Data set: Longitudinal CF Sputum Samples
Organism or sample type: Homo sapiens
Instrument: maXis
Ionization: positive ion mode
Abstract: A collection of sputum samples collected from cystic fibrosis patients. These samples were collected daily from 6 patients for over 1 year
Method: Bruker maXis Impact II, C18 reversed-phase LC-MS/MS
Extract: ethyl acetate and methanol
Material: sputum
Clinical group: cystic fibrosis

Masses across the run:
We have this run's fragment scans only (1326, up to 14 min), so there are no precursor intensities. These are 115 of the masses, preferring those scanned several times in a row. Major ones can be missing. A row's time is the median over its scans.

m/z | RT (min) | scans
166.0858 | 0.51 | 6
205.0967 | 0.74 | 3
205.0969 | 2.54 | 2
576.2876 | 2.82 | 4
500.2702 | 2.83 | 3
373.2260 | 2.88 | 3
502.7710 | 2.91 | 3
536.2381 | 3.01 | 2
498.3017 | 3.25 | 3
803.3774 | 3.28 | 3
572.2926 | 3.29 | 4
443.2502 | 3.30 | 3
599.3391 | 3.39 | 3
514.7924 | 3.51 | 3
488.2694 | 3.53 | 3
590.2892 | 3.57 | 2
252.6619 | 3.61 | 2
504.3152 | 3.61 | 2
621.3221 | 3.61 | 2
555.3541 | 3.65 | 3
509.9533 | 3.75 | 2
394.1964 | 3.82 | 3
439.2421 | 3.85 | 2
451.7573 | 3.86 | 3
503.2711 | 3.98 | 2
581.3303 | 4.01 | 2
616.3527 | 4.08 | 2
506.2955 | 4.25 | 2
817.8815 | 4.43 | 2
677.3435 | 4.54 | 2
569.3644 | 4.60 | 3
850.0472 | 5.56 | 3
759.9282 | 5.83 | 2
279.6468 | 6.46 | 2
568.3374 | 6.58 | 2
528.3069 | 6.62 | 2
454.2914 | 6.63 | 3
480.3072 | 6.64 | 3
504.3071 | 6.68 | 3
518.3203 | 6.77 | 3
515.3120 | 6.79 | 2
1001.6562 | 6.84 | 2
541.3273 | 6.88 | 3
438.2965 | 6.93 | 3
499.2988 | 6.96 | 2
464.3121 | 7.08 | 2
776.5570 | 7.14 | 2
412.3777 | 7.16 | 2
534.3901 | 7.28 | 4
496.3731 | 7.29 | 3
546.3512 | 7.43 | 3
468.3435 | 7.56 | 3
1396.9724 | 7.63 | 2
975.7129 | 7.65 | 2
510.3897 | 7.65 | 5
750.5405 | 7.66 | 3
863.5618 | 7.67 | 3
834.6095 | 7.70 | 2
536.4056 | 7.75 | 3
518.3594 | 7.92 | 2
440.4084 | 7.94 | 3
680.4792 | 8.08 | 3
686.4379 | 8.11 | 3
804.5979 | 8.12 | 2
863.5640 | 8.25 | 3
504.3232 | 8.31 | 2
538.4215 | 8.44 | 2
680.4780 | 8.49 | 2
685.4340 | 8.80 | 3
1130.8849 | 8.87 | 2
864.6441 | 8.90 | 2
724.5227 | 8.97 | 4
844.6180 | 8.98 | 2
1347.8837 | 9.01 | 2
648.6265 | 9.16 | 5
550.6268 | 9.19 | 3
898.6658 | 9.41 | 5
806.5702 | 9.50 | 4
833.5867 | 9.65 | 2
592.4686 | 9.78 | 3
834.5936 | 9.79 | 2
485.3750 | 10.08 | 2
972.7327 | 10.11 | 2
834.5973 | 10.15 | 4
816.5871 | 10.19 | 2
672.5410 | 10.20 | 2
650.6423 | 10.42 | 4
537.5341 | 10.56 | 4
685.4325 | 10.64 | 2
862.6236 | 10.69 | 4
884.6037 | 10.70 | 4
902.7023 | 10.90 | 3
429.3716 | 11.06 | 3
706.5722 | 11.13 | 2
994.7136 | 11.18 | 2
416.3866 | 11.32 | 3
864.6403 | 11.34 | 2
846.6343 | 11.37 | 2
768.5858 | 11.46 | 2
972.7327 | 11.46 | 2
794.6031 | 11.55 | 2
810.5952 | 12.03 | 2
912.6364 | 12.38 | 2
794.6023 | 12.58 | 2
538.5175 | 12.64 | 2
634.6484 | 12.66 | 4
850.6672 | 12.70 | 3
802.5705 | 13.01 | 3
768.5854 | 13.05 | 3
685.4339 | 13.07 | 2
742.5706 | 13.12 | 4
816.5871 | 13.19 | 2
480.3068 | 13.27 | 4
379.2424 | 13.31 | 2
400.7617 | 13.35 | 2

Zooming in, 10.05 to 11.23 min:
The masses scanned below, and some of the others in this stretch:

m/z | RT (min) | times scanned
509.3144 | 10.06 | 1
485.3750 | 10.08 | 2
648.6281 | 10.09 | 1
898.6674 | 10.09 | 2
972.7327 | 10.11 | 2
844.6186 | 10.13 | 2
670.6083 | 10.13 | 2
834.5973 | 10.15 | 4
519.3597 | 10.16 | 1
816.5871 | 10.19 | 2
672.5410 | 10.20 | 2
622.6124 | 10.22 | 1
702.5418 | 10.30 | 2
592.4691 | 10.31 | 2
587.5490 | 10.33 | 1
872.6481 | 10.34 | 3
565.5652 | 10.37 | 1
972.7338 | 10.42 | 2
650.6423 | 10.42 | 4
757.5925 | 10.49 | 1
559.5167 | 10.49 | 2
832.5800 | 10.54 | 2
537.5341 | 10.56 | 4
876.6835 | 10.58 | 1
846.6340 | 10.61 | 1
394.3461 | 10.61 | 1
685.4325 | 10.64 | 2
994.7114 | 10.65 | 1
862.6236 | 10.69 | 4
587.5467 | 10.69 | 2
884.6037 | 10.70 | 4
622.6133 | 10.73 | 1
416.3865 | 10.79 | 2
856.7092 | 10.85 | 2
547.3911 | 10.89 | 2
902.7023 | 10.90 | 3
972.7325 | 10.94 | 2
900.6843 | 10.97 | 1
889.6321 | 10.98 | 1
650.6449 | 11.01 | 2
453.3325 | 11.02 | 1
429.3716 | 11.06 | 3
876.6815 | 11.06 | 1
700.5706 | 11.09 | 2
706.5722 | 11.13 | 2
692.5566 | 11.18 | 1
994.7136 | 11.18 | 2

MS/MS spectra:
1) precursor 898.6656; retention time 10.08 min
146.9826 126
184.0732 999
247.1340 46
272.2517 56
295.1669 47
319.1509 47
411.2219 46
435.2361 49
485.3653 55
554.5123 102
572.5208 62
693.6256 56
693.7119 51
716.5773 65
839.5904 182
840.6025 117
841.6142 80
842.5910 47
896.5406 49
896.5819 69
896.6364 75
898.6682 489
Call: Tentative composition C54H93NO7P+. Confidence 0.64.
Peak assignments: 184.0732 C5H15NO4P+; 295.1669 C13H28O5P+; 554.5123 C34H68NO4+; 839.5904 C51H84O7P+ (C3H9N lost); 840.6025 C51H85O7P+•; 898.6682 C54H93NO7P+ precursor

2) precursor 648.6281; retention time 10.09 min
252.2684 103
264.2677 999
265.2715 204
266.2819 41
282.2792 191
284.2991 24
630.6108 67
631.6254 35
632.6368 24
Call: ceramide; Cer 18:1;O2/24:1; C42H81NO3; [M+H]+.
Peak assignments: 252.2684 C17H34N+; 264.2677 C18H34N+; 282.2792 C18H36NO+

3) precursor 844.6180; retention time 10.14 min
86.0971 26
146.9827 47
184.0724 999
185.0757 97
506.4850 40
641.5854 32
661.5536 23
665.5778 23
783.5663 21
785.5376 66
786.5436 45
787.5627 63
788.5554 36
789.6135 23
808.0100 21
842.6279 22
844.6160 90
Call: Tentative composition C48H88NNaO7P+. Confidence 0.52.

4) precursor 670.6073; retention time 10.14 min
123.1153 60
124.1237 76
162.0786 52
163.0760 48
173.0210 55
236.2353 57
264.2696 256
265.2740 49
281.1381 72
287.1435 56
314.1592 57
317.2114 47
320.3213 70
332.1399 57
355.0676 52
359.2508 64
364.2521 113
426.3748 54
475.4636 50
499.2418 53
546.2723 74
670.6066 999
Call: Appears at about the same time as scan 2, and together they fit one molecule, C42H81NO3, as [M+H]+ there and [M+Na]+ here. That would make the ion C42H81NNaO3+.

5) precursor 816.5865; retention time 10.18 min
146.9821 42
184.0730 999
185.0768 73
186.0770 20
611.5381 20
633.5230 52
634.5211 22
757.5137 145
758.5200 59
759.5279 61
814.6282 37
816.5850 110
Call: Tentative composition C46H84NNaO7P+. Confidence 0.85.
Peak assignments: 146.9821 C2H5NaO4P+; 757.5137 C43H75NaO7P+ (C3H9N lost); 759.5279 C43H77NaO7P+ (C3H7N lost); 816.5850 C46H84NNaO7P+ precursor

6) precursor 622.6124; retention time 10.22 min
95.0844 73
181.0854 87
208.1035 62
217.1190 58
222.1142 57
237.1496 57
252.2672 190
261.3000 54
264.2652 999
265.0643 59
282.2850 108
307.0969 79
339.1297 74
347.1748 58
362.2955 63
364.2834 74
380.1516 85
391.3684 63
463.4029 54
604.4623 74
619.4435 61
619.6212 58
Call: Composition C40H80NO3+; not identified further. Much of the strong signal is not assigned to this ion.

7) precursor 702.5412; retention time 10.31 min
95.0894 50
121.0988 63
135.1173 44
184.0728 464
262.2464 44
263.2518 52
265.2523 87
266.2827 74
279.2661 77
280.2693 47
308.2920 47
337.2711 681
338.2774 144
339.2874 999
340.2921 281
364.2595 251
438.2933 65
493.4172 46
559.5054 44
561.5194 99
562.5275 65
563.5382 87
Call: Composition C39H77NO7P+; not identified further. Confidence 0.94. Class: Glycerophospholipids. A better scan would help confirm this.
Peak assignments: 135.1173 C10H15+; 184.0728 C5H15NO4P+; 265.2523 C18H33O+; 266.2827 C18H36N+; 339.2874 C21H39O3+; 364.2595 C18H39NO4P+; 559.5054 C37H67O3+; 563.5382 C37H71O3+ (C2H6NO4P lost)

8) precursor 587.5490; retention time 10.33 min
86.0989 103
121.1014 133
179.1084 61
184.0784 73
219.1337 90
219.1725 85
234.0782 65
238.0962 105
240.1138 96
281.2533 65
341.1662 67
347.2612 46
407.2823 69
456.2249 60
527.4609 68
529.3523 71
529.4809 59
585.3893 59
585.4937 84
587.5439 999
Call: Tentative composition C36H72N2NaO2+. This ion alone may not settle the call.

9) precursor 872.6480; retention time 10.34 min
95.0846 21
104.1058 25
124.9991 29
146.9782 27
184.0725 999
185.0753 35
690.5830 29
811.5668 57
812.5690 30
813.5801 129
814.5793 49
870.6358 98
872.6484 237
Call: Tentative composition C52H91NO7P+. A better scan would help confirm this. Confidence 0.72.
Peak assignments: 184.0725 C5H15NO4P+; 813.5801 C49H82O7P+ (C3H9N lost); 872.6484 C52H91NO7P+ precursor

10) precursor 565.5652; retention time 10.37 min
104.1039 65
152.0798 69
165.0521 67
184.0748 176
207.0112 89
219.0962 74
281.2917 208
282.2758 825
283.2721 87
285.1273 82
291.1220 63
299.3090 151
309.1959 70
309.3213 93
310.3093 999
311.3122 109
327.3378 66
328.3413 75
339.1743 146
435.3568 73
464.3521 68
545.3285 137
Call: Tentative composition C36H73N2O2+. Much of the strong signal is not assigned to this ion.

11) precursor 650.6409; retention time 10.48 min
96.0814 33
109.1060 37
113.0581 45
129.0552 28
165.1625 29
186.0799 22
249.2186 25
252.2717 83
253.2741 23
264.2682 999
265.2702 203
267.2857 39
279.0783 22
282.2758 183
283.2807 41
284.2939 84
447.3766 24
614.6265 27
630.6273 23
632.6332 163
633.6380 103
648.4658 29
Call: Ion C42H84NO3+, likely [M+H]+ of C42H83NO3; structure open. A better scan would help confirm this. Confidence 0.82.
Peak assignments: 264.2682 C18H34N+; 284.2939 C18H38NO+; 632.6332 C42H82NO2+ (H2O lost)

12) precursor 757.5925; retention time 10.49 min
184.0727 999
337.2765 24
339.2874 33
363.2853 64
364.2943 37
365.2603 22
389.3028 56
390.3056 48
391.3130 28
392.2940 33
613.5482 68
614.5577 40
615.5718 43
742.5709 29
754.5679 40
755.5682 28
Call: Tentative composition C43H83NO7P+.

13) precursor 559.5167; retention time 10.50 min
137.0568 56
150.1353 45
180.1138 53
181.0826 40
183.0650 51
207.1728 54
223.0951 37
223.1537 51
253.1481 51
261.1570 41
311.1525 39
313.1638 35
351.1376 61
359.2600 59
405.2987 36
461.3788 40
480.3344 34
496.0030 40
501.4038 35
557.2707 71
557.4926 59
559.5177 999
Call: Tentative composition C34H68N2NaO2+. This ion alone may not settle the call.

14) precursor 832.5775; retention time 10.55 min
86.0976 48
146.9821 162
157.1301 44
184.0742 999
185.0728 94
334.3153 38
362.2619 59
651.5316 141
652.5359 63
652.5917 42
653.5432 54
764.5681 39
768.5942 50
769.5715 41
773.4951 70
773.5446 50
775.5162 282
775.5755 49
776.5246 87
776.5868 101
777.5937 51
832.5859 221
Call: Tentative composition C46H84NNaO8P+. A better scan would help confirm this.

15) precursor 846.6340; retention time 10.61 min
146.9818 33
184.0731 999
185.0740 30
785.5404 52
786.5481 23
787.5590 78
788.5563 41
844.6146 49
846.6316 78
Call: Ion C50H89NO7P+, likely [M+H]+ of C50H88NO7P; structure open. A better scan would help confirm this. Confidence 0.73.
Peak assignments: 184.0731 C5H15NO4P+; 787.5590 C47H80O7P+ (C3H9N lost); 788.5563 C46H79NO7P+ (C4H10 lost); 846.6316 C50H89NO7P+ precursor

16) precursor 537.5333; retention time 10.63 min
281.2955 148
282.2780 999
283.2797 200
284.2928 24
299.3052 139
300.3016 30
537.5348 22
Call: [M+H]+ of C34H68N2O2; a weak lead is N-[2-(hexadecanoylamino)ethyl]hexadecanamide, CCCCCCCCCCCCCCCC(=O)NCCNC(=O)CCCCCCCCCCCCCCC or something close to it. Confidence 0.68. Class: Fatty Acyls.
Peak assignments: 281.2955 C18H37N2+; 282.2780 C18H36NO+; 299.3052 C18H39N2O+; 537.5348 C34H69N2O2+ precursor

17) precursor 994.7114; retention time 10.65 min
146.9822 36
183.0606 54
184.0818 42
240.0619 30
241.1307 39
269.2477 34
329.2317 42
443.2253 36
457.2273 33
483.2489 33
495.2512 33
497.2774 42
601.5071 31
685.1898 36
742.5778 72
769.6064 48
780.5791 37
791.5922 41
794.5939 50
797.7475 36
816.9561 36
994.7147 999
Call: Likely the lipid Hex2Cer 42:2;O2 (C54H101NO13, [M+Na]+). This ion alone may not settle the call. Confidence 0.82.
Peak assignments: 184.0818 C5H14NO6+; 241.1307 C12H19NO4+•; 269.2477 C17H33O2+; 329.2317 C18H33O5+; 457.2273 C19H37O12+; 497.2774 C29H39NO6+•; 601.5071 C38H67NO4+•; 769.6064 C44H83NO9+•; 780.5791 C41H82NO12+; 794.5939 C42H84NO12+; 994.7147 C54H101NNaO13+ precursor

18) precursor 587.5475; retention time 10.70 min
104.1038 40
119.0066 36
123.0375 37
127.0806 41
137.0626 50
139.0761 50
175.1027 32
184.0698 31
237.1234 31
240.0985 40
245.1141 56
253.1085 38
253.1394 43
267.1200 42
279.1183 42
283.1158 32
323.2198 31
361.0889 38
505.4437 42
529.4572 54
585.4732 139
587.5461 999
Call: Tentative composition C36H72N2NaO2+. This ion alone may not settle the call.

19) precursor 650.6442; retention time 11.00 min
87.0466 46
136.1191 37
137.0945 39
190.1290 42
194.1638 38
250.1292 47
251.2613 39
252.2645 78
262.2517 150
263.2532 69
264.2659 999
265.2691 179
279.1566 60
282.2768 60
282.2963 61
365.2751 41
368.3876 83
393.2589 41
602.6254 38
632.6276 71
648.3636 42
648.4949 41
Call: Composition C42H84NO3+; not identified further. Much of the strong signal is not assigned to this ion.

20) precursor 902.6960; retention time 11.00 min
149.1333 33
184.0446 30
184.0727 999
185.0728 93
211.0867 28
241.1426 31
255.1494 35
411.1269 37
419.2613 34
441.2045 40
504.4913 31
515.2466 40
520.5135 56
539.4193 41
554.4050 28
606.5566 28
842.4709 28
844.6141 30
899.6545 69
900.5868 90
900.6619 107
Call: Likely the lipid PC O-46:7 (C54H96NO7P, [M+H]+). Confidence 0.74.
Peak assignments: 184.0727 C5H15NO4P+; 539.4193 C32H60O4P+

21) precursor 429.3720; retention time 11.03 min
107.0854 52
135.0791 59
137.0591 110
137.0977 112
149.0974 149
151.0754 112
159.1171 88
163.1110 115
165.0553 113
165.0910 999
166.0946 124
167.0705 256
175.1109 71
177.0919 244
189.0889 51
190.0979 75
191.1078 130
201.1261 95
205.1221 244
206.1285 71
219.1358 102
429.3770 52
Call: Tentative composition C29H49O2+. Confidence 0.58.
Peak assignments: 107.0854 C8H11+; 137.0591 C8H9O2+; 151.0754 C9H11O2+; 159.1171 C12H15+; 163.1110 C11H15O+; 165.0910 C10H13O2+; 175.1109 C12H15O+; 201.1261 C14H17O+; 205.1221 C13H17O2+

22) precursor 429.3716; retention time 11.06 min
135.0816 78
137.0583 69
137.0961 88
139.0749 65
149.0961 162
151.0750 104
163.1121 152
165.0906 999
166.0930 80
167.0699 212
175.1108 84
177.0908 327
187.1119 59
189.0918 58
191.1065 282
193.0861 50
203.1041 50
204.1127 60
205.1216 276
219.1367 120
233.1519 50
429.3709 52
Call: Tentative composition C29H49O2+. Confidence 0.58.
Peak assignments: 137.0961 C9H13O+; 139.0749 C8H11O2+; 149.0961 C10H13O+; 151.0750 C9H11O2+; 163.1121 C11H15O+; 165.0906 C10H13O2+; 175.1108 C12H15O+; 177.0908 C11H13O2+; 187.1119 C13H15O+; 191.1065 C12H15O2+; 205.1216 C13H17O2+; 219.1367 C14H19O2+; 429.3709 C29H49O2+ precursor

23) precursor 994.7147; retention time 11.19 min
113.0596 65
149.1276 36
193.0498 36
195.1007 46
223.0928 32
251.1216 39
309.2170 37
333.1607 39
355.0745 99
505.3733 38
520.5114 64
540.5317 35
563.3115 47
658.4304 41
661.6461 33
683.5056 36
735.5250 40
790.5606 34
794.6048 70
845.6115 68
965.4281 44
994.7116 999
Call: Composition C54H101NNaO13+; not identified further. This ion alone may not settle the call. Confidence 0.96.
Peak assignments: 113.0596 C6H9O2+; 193.0498 C10H9O4+; 195.1007 C11H15O3+; 223.0928 C10H16NaO4+; 309.2170 C20H30NaO+; 505.3733 C27H53O8+; 735.5250 C39H75O12+; 790.5606 C40H81NNaO12+; 994.7116 C54H101NNaO13+ precursor

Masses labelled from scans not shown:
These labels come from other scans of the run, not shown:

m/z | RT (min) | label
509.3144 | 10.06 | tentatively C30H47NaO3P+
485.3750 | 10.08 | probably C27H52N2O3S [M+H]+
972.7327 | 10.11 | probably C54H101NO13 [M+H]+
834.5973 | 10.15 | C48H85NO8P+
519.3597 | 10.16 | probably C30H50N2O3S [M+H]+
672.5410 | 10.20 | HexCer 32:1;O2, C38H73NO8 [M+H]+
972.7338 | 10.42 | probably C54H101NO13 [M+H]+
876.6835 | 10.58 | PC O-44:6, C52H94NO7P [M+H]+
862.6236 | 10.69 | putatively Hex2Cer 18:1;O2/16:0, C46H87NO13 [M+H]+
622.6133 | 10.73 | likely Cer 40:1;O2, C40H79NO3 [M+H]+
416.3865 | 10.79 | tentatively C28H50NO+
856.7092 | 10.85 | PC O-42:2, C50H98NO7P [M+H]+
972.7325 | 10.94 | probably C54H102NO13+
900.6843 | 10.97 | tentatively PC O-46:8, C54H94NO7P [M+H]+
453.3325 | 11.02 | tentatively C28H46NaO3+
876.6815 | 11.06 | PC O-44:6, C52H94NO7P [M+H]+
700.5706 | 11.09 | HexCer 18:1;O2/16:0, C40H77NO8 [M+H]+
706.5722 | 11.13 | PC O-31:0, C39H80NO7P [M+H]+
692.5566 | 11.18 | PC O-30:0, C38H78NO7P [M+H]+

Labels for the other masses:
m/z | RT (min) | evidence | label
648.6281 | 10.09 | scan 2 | Cer 18:1;O2/24:1, C42H81NO3 [M+H]+
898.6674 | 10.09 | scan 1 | tentatively C54H93NO7P+
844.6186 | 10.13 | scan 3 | tentatively C48H88NNaO7P+
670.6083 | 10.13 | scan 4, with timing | probably [M+Na]+ of the molecule that gives 648.6281 (Cer 18:1;O2/24:1)
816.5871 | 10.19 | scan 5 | tentatively C46H84NNaO7P+
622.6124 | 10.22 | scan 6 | probably C40H80NO3+ (the spectrum may be mixed)
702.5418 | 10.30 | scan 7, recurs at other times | probably C39H77NO7P+ (perhaps background, or a peak's tail)
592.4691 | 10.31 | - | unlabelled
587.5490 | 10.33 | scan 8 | tentatively C36H72N2NaO2+
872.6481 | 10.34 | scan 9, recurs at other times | tentatively C52H91NO7P+ (perhaps background, or a peak's tail)
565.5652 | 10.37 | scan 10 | tentatively C36H73N2O2+ (the spectrum may be mixed)
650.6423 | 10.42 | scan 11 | probably C42H83NO3 [M+H]+
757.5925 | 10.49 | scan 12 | perhaps an isotope peak of C43H83NO7P+
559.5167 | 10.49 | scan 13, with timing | probably [M+Na]+ of the molecule that gives 537.5341 (tentatively N-[2-(hexadecanoylamino)ethyl]hexadecanamide or an isomer), usually a lab contaminant
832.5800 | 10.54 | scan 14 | tentatively C46H84NNaO8P+
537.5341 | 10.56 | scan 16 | tentatively N-[2-(hexadecanoylamino)ethyl]hexadecanamide or an isomer, C34H68N2O2 [M+H]+, usually a lab contaminant
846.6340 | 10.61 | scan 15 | probably C50H88NO7P [M+H]+
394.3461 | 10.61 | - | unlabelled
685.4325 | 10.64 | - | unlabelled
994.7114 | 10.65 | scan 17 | likely Hex2Cer 42:2;O2, C54H101NO13 [M+Na]+
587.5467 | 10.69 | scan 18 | tentatively C36H72N2NaO2+
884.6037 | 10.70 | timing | probably [M+Na]+ of the molecule that gives 862.6236 (putatively Hex2Cer 18:1;O2/16:0)
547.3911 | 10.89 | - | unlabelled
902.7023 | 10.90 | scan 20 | likely PC O-46:7, C54H96NO7P [M+H]+
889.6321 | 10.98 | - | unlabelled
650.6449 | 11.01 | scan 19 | probably C42H84NO3+ (the spectrum may be mixed)
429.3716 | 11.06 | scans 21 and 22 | tentatively C29H49O2+
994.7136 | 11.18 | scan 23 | probably C54H101NNaO13+

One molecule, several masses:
- At 10.09 min, 2 masses probably come from one molecule, Cer 18:1;O2/24:1 (C42H81NO3): 648.6281 [M+H]+ and 670.6083 [M+Na]+.
- At 10.56 min, 2 masses probably come from one molecule, tentatively N-[2-(hexadecanoylamino)ethyl]hexadecanamide or an isomer (C34H68N2O2), usually a lab contaminant: 537.5341 [M+H]+ and 559.5167 [M+Na]+.
- At 10.69 min, 2 masses probably come from one molecule, putatively Hex2Cer 18:1;O2/16:0 (C46H87NO13): 862.6236 [M+H]+ and 884.6037 [M+Na]+.